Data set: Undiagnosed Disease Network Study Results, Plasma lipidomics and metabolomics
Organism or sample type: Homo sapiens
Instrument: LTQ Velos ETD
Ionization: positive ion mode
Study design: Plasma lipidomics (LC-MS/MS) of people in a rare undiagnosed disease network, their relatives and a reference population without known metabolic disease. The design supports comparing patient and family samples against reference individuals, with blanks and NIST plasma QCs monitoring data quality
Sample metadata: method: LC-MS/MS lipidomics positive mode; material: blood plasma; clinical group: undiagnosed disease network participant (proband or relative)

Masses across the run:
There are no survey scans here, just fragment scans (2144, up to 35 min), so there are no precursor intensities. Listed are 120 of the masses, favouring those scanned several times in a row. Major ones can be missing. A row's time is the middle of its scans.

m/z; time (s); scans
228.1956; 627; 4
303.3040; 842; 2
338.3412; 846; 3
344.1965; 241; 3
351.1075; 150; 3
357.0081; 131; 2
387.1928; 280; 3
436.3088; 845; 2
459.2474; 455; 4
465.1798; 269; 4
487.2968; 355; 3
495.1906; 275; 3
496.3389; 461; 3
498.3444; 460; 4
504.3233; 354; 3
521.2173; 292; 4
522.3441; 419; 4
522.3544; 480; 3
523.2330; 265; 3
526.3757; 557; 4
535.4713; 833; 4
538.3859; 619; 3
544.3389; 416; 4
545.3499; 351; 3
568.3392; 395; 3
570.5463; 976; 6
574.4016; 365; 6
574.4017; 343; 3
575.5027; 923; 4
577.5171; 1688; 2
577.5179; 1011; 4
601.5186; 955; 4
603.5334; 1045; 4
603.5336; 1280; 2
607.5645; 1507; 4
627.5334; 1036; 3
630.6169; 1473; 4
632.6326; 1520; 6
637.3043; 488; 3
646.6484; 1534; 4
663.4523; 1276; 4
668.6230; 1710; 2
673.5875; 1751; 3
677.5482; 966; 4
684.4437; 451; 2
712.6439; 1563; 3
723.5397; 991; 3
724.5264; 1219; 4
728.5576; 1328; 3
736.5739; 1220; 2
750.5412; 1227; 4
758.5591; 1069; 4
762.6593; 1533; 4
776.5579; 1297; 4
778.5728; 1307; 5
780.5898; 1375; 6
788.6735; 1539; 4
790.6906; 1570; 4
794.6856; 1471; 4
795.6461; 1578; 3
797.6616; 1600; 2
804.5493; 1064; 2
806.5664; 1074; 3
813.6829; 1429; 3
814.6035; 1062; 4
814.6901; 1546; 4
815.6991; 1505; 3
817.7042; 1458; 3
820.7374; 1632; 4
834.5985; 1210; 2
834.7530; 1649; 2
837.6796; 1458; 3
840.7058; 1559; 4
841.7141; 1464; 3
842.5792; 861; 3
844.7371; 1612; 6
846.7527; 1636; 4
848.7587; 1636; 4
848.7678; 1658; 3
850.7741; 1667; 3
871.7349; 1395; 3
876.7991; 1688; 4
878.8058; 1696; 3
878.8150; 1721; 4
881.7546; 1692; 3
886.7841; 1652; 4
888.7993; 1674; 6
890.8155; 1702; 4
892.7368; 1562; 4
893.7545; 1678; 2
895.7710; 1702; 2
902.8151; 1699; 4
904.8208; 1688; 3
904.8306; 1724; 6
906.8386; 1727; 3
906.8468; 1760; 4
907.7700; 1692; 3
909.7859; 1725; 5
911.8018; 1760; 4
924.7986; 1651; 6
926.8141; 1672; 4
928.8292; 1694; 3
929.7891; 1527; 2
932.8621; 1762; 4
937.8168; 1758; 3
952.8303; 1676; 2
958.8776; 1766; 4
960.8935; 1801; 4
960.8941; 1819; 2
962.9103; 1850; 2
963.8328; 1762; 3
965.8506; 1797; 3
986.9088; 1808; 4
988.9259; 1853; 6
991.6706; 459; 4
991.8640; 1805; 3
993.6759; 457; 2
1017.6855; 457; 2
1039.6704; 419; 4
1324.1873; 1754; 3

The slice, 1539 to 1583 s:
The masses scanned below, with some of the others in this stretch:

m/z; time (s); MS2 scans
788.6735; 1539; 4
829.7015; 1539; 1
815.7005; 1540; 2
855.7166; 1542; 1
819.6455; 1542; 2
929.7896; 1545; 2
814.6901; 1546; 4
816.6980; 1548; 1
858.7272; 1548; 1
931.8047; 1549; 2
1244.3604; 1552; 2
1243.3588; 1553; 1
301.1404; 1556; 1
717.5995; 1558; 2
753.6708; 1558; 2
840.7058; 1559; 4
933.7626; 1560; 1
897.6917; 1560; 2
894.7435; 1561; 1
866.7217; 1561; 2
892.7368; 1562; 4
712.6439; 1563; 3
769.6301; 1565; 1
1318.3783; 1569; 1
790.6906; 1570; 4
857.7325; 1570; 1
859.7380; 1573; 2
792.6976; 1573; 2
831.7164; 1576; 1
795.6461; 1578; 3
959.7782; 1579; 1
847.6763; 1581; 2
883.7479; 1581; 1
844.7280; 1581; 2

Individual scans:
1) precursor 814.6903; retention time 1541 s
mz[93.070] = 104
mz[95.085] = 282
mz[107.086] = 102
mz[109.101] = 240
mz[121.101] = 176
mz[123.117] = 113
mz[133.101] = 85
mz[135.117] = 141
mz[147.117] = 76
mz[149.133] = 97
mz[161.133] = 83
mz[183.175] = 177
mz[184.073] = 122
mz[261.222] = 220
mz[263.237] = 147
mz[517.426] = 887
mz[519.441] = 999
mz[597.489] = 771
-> Lipid: TG 48:5 (C51H88O6, [M+NH4]+). Sum composition; the individual chains are not resolved.
Assigned peaks:
93.070 = C7H9+
95.085 = C7H11+
107.086 = C8H11+
109.101 = C8H13+
121.101 = C9H13+
123.117 = C9H15+
133.101 = C10H13+
135.117 = C10H15+
147.117 = C11H15+
149.133 = C11H17+
161.133 = C12H17+
183.175 = C12H23O+
261.222 = C18H29O+
263.237 = C18H31O+
517.426 = C33H57O4+
519.441 = C33H59O4+
597.489 = C39H65O4+

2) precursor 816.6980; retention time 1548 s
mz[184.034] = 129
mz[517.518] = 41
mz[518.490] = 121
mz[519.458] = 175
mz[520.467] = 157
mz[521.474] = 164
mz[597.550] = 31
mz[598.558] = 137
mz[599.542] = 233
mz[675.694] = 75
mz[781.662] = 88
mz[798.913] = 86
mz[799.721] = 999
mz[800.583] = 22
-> Best ion formula, uncertain: C51H92NO6+. The selected precursor is its M+2 isotope peak.

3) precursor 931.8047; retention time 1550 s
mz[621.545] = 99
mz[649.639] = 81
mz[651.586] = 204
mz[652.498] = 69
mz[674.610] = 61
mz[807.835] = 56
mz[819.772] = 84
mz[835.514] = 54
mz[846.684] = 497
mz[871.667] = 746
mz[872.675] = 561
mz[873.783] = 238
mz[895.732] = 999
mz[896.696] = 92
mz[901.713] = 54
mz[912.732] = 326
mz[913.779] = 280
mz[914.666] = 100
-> Best ion formula, uncertain: C57H107N2O7+. Another ion of the same compound would help confirm this.

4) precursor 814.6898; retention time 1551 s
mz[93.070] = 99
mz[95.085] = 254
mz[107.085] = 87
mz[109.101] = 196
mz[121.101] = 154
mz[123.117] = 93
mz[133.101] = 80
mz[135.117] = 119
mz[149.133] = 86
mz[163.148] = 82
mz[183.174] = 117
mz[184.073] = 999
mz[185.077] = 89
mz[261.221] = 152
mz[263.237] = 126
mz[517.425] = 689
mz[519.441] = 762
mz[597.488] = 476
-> triacylglycerol; TG 48:5; C51H88O6; [M+NH4]+.
Assigned peaks:
93.070 = C7H9+
95.085 = C7H11+
107.085 = C8H11+
109.101 = C8H13+
121.101 = C9H13+
123.117 = C9H15+
133.101 = C10H13+
135.117 = C10H15+
149.133 = C11H17+
163.148 = C12H19+
183.174 = C12H23O+
261.221 = C18H29O+
263.237 = C18H31O+
517.425 = C33H57O4+
519.441 = C33H59O4+
597.488 = C39H65O4+

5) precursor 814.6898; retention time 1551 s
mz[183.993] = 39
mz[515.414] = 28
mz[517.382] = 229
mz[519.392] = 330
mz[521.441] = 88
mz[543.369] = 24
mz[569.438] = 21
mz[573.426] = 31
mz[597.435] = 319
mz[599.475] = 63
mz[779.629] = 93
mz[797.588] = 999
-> Best ion formula, uncertain: C51H92NO6+. This scan alone may not settle the call. Some main peaks are unassigned, so the spectrum may be mixed.

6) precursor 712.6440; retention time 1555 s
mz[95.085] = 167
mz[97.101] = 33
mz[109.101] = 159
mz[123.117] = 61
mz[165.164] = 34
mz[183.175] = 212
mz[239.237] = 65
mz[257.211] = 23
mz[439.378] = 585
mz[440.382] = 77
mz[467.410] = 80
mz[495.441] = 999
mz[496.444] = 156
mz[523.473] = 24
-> Lipid: TG 40:0 (C43H82O6, [M+NH4]+). Sum composition; the individual chains are not resolved.
Assigned peaks:
95.085 = C7H11+
109.101 = C8H13+
123.117 = C9H15+
183.175 = C12H23O+
239.237 = C16H31O+
439.378 = C27H51O4+
467.410 = C29H55O4+
495.441 = C31H59O4+

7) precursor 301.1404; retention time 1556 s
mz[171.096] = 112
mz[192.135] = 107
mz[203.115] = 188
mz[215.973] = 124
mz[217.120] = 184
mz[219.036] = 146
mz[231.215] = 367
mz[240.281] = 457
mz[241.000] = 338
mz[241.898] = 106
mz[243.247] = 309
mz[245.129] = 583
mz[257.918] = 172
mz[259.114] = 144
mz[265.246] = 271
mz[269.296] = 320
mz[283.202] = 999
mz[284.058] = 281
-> Best ion formula, uncertain: C16H22NaO4+. This scan alone may not settle the call. Some main peaks are unassigned, so the spectrum may be mixed.

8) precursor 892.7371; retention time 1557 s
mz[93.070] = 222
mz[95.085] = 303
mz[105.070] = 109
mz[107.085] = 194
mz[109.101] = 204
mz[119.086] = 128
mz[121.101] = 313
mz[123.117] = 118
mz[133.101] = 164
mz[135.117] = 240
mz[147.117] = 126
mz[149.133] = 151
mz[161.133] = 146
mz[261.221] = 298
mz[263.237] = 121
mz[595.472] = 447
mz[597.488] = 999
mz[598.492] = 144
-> Lipid: TG 54:8 (C57H94O6, [M+NH4]+). Sum composition; the individual chains are not resolved.
Assigned peaks:
93.070 = C7H9+
95.085 = C7H11+
105.070 = C8H9+
107.085 = C8H11+
109.101 = C8H13+
119.086 = C9H11+
121.101 = C9H13+
123.117 = C9H15+
133.101 = C10H13+
135.117 = C10H15+
147.117 = C11H15+
149.133 = C11H17+
161.133 = C12H17+
261.221 = C18H29O+
263.237 = C18H31O+
595.472 = C39H63O4+
597.488 = C39H65O4+

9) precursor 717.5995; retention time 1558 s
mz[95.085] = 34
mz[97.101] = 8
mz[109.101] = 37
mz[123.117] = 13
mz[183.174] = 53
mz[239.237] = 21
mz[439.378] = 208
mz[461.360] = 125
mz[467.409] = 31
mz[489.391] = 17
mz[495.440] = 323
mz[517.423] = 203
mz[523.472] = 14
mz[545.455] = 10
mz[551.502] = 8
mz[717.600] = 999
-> Elutes with scan 6, and together they fit one molecule, C43H82O6, as [M+NH4]+ there and [M+Na]+ here. So this ion is probably C43H82NaO6+.
Assigned peaks:
95.085 = C7H11+
109.101 = C8H13+
183.174 = C12H23O+
239.237 = C16H31O+
439.378 = C27H51O4+
461.360 = C27H50NaO4+
489.391 = C29H54NaO4+
517.423 = C31H58NaO4+
717.600 = C43H82NaO6+ (precursor)

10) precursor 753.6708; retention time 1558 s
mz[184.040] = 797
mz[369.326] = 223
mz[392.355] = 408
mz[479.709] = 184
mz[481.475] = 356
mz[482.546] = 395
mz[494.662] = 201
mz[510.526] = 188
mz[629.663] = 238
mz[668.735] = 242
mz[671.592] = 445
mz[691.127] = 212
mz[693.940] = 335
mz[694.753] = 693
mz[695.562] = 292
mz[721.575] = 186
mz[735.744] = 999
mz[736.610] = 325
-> Best ion formula, uncertain: C45H89N2O6+. Another ion of the same compound would help confirm this.

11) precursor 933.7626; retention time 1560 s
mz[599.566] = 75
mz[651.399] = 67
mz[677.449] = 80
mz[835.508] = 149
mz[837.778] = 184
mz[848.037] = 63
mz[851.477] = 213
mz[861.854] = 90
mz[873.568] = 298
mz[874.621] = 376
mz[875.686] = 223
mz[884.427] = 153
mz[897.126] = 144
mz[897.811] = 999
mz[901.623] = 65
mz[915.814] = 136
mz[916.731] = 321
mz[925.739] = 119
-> Best ion formula, uncertain: C59H101N2O6+. Another ion of the same compound would help confirm this.

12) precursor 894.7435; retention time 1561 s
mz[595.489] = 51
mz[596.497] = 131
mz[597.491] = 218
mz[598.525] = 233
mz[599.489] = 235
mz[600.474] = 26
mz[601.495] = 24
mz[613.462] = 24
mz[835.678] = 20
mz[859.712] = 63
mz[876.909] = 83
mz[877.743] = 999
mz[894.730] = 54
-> Best ion formula, uncertain: C57H98NO6+. The selected precursor is its M+2 isotope peak.

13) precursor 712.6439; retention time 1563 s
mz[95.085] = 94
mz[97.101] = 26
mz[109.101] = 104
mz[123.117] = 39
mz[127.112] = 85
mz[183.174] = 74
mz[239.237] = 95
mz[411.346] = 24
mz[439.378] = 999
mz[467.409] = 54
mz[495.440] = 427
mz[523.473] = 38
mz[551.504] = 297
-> Lipid: TG 40:0 (C43H82O6, [M+NH4]+).
Assigned peaks:
95.085 = C7H11+
109.101 = C8H13+
127.112 = C8H15O+
183.174 = C12H23O+
239.237 = C16H31O+
439.378 = C27H51O4+
467.409 = C29H55O4+
495.440 = C31H59O4+
551.504 = C35H67O4+

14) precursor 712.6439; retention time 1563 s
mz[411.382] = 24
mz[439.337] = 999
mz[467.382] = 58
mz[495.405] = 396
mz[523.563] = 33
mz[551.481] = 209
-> The ion is C43H86NO6+. This scan alone may not settle the call. Some main peaks are unassigned, so the spectrum may be mixed.

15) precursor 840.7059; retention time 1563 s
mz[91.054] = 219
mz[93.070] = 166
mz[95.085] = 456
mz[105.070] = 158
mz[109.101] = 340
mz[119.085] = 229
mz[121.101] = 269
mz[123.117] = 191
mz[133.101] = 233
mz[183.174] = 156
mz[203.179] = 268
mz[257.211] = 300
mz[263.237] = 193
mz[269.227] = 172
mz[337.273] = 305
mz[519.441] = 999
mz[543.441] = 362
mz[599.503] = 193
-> triacylglycerol; TG 50:6; C53H90O6; [M+NH4]+. Only the total of carbons and double bonds is known.
Assigned peaks:
91.054 = C7H7+
93.070 = C7H9+
95.085 = C7H11+
105.070 = C8H9+
109.101 = C8H13+
119.085 = C9H11+
121.101 = C9H13+
123.117 = C9H15+
133.101 = C10H13+
183.174 = C12H23O+
203.179 = C15H23+
257.211 = C15H29O3+
263.237 = C18H31O+
269.227 = C20H29+
337.273 = C21H37O3+
519.441 = C33H59O4+
543.441 = C35H59O4+
599.503 = C39H67O4+

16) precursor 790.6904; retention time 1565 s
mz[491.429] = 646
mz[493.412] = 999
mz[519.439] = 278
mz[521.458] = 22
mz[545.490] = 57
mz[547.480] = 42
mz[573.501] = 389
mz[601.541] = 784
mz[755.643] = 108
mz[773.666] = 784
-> The ion is C49H92NO6+.
Assigned peaks:
491.429 = C28H59O6+
493.412 = C30H55NO4+•
519.439 = C33H59O4+
601.541 = C36H73O6+
773.666 = C49H89O6+ (NH3 lost)

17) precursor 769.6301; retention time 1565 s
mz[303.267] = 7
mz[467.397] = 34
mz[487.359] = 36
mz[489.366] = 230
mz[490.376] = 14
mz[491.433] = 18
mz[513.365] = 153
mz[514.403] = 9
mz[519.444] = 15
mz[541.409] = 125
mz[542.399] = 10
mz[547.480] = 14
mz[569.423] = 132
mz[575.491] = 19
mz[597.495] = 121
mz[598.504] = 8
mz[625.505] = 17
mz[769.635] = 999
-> The ion is C47H86NaO6+. This scan alone may not settle the call.

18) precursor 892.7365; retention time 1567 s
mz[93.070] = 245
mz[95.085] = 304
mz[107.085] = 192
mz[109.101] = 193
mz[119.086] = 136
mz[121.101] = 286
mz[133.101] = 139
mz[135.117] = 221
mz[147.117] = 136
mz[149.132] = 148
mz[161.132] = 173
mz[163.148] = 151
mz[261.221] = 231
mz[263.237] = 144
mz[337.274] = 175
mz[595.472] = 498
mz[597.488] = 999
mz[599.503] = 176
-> Lipid: TG 54:8 (C57H94O6, [M+NH4]+). Only the total of carbons and double bonds is known.
Assigned peaks:
93.070 = C7H9+
95.085 = C7H11+
107.085 = C8H11+
109.101 = C8H13+
119.086 = C9H11+
121.101 = C9H13+
133.101 = C10H13+
135.117 = C10H15+
147.117 = C11H15+
149.132 = C11H17+
161.132 = C12H17+
163.148 = C12H19+
261.221 = C18H29O+
263.237 = C18H31O+
337.274 = C21H37O3+
595.472 = C39H63O4+
597.488 = C39H65O4+
599.503 = C39H67O4+

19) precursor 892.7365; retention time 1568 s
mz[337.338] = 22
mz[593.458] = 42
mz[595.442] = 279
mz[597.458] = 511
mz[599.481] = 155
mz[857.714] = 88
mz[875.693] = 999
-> Best ion formula, uncertain: C57H98NO6+. This scan alone may not settle the call.

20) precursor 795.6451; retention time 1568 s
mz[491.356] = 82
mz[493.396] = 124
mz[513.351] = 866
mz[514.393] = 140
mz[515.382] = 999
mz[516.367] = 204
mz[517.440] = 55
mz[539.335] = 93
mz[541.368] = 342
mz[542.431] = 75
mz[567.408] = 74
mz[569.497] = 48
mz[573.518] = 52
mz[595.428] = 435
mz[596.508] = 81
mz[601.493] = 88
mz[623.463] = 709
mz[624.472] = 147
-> The ion is C49H88NaO6+. This scan alone may not settle the call.

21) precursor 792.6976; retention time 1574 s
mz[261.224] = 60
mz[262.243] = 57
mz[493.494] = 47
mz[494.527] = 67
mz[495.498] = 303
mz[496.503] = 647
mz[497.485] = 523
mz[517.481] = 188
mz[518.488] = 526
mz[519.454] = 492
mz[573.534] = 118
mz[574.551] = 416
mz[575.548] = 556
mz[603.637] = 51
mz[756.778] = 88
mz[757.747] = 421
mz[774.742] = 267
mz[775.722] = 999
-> Best ion formula, uncertain: C49H92NO6+. The selected precursor is its M+2 isotope peak.

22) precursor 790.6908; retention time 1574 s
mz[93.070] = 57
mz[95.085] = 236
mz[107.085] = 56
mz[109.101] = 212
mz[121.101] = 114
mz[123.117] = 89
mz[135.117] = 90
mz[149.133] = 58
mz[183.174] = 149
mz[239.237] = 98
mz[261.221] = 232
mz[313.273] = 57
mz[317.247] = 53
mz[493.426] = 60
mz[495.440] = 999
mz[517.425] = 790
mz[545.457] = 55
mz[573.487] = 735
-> Lipid: TG 46:3 (C49H88O6, [M+NH4]+).
Assigned peaks:
93.070 = C7H9+
95.085 = C7H11+
107.085 = C8H11+
109.101 = C8H13+
121.101 = C9H13+
123.117 = C9H15+
135.117 = C10H15+
149.133 = C11H17+
183.174 = C12H23O+
239.237 = C16H31O+
261.221 = C18H29O+
313.273 = C19H37O3+
317.247 = C21H33O2+
493.426 = C31H57O4+
495.440 = C31H59O4+
517.425 = C33H57O4+
545.457 = C35H61O4+
573.487 = C37H65O4+

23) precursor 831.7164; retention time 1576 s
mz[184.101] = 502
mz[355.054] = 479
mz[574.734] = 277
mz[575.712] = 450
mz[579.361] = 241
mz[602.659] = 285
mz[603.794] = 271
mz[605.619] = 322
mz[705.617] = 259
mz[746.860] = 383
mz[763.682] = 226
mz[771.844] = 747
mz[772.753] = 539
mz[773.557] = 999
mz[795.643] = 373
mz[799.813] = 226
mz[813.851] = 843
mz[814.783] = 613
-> Best ion formula, uncertain: C51H95N2O6+. Another ion of the same compound would help confirm this.

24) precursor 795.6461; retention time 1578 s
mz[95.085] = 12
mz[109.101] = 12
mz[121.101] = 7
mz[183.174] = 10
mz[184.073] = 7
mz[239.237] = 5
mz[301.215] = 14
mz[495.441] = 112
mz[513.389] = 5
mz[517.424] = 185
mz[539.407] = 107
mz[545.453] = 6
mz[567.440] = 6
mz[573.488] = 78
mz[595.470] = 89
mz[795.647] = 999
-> Ion C49H88NaO6+, likely [M+Na]+ of C49H88O6; structure open.
Assigned peaks:
95.085 = C7H11+
109.101 = C8H13+
183.174 = C12H23O+
301.215 = C18H30NaO2+
495.441 = C31H59O4+
539.407 = C33H56NaO4+
595.470 = C37H64NaO4+
795.647 = C49H88NaO6+ (precursor)

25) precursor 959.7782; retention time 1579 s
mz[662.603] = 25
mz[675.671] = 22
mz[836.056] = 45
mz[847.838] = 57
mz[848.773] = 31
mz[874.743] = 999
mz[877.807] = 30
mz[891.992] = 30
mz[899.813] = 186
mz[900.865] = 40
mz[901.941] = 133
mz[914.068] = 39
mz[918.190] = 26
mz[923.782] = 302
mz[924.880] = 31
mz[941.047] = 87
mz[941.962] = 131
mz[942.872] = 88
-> Best ion formula, uncertain: C54H108N2O9P+.

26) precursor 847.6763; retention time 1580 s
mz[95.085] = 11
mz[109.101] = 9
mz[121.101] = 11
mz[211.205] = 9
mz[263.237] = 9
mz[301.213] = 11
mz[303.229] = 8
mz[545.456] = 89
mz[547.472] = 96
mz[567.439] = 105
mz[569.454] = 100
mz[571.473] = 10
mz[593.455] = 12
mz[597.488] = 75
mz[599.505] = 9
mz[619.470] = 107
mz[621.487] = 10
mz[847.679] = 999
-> Ion C53H92NaO6+, likely [M+Na]+ of C53H92O6; structure open.
Assigned peaks:
95.085 = C7H11+
109.101 = C8H13+
121.101 = C9H13+
211.205 = C14H27O+
263.237 = C18H31O+
301.213 = C18H30NaO2+
303.229 = C18H32NaO2+
547.472 = C35H63O4+
569.454 = C35H62NaO4+
571.473 = C37H63O4+
597.488 = C39H65O4+
599.505 = C39H67O4+
619.470 = C39H64NaO4+
847.679 = C53H92NaO6+ (precursor)

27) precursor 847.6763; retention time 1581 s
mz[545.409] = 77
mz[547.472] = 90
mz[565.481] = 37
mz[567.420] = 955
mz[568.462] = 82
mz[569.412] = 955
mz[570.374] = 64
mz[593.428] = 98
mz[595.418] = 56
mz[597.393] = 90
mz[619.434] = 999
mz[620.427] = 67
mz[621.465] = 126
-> The ion is C53H92NaO6+. This scan alone may not settle the call.

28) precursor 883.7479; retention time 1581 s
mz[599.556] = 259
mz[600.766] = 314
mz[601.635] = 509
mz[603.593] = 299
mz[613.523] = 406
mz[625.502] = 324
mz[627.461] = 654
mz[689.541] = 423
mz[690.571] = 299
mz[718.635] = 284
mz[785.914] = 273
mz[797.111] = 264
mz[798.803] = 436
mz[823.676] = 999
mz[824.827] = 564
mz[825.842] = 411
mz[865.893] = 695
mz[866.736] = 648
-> Best ion formula, uncertain: C55H99N2O6+. Another ion of the same compound would help confirm this.

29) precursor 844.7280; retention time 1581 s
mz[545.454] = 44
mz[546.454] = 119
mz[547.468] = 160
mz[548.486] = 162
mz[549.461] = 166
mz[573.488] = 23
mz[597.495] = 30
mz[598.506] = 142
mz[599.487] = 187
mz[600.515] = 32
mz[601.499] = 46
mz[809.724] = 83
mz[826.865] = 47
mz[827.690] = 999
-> The ion is C53H96NO6+. The selected precursor is its M+2 isotope peak.

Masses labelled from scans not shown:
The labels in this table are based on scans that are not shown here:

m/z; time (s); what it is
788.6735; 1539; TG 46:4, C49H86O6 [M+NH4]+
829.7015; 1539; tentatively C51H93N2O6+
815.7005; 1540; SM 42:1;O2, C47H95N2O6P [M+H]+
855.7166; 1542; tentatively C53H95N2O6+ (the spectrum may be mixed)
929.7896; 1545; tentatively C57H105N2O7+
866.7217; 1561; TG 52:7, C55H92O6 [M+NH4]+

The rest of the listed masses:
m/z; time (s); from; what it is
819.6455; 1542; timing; probably [M+Na]+ of the molecule that gives 814.6901 (TG 48:5)
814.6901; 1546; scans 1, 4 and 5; TG 48:5, C51H88O6 [M+NH4]+
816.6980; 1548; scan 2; perhaps an isotope peak of C51H92NO6+
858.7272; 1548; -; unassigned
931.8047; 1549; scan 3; tentatively C57H107N2O7+
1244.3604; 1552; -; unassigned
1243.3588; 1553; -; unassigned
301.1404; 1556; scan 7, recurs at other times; tentatively C16H22NaO4+ (the spectrum may be mixed) (perhaps background, or a peak's tail)
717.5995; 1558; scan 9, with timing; probably [M+Na]+ of the molecule that gives 712.6439 (TG 40:0)
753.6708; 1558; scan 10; tentatively C45H89N2O6+
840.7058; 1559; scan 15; TG 50:6, C53H90O6 [M+NH4]+
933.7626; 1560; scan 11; tentatively C59H101N2O6+
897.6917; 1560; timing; probably [M+Na]+ of the molecule that gives 892.7368 (TG 54:8)
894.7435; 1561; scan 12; perhaps an isotope peak of C57H98NO6+
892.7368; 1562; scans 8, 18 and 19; TG 54:8, C57H94O6 [M+NH4]+
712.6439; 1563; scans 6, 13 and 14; TG 40:0, C43H82O6 [M+NH4]+
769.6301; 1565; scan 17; probably C47H86NaO6+
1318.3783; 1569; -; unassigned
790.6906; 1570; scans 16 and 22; TG 46:3, C49H88O6 [M+NH4]+
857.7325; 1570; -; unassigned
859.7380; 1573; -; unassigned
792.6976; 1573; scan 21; perhaps an isotope peak of C49H92NO6+
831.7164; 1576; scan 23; tentatively C51H95N2O6+
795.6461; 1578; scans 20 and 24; probably C49H88O6 [M+Na]+
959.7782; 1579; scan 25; tentatively C54H108N2O9P+
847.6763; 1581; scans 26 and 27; probably C53H92O6 [M+Na]+
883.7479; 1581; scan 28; tentatively C55H99N2O6+
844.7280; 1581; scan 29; perhaps an isotope peak of C53H96NO6+

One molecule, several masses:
- At 1546 s, 2 masses probably come from one molecule, TG 48:5 (C51H88O6): 814.6901 [M+NH4]+ and 819.6455 [M+Na]+.
- At 1562 s, 2 masses probably come from one molecule, TG 54:8 (C57H94O6): 892.7368 [M+NH4]+ and 897.6917 [M+Na]+.
- At 1563 s, 2 masses probably come from one molecule, TG 40:0 (C43H82O6): 712.6439 [M+NH4]+ and 717.5995 [M+Na]+.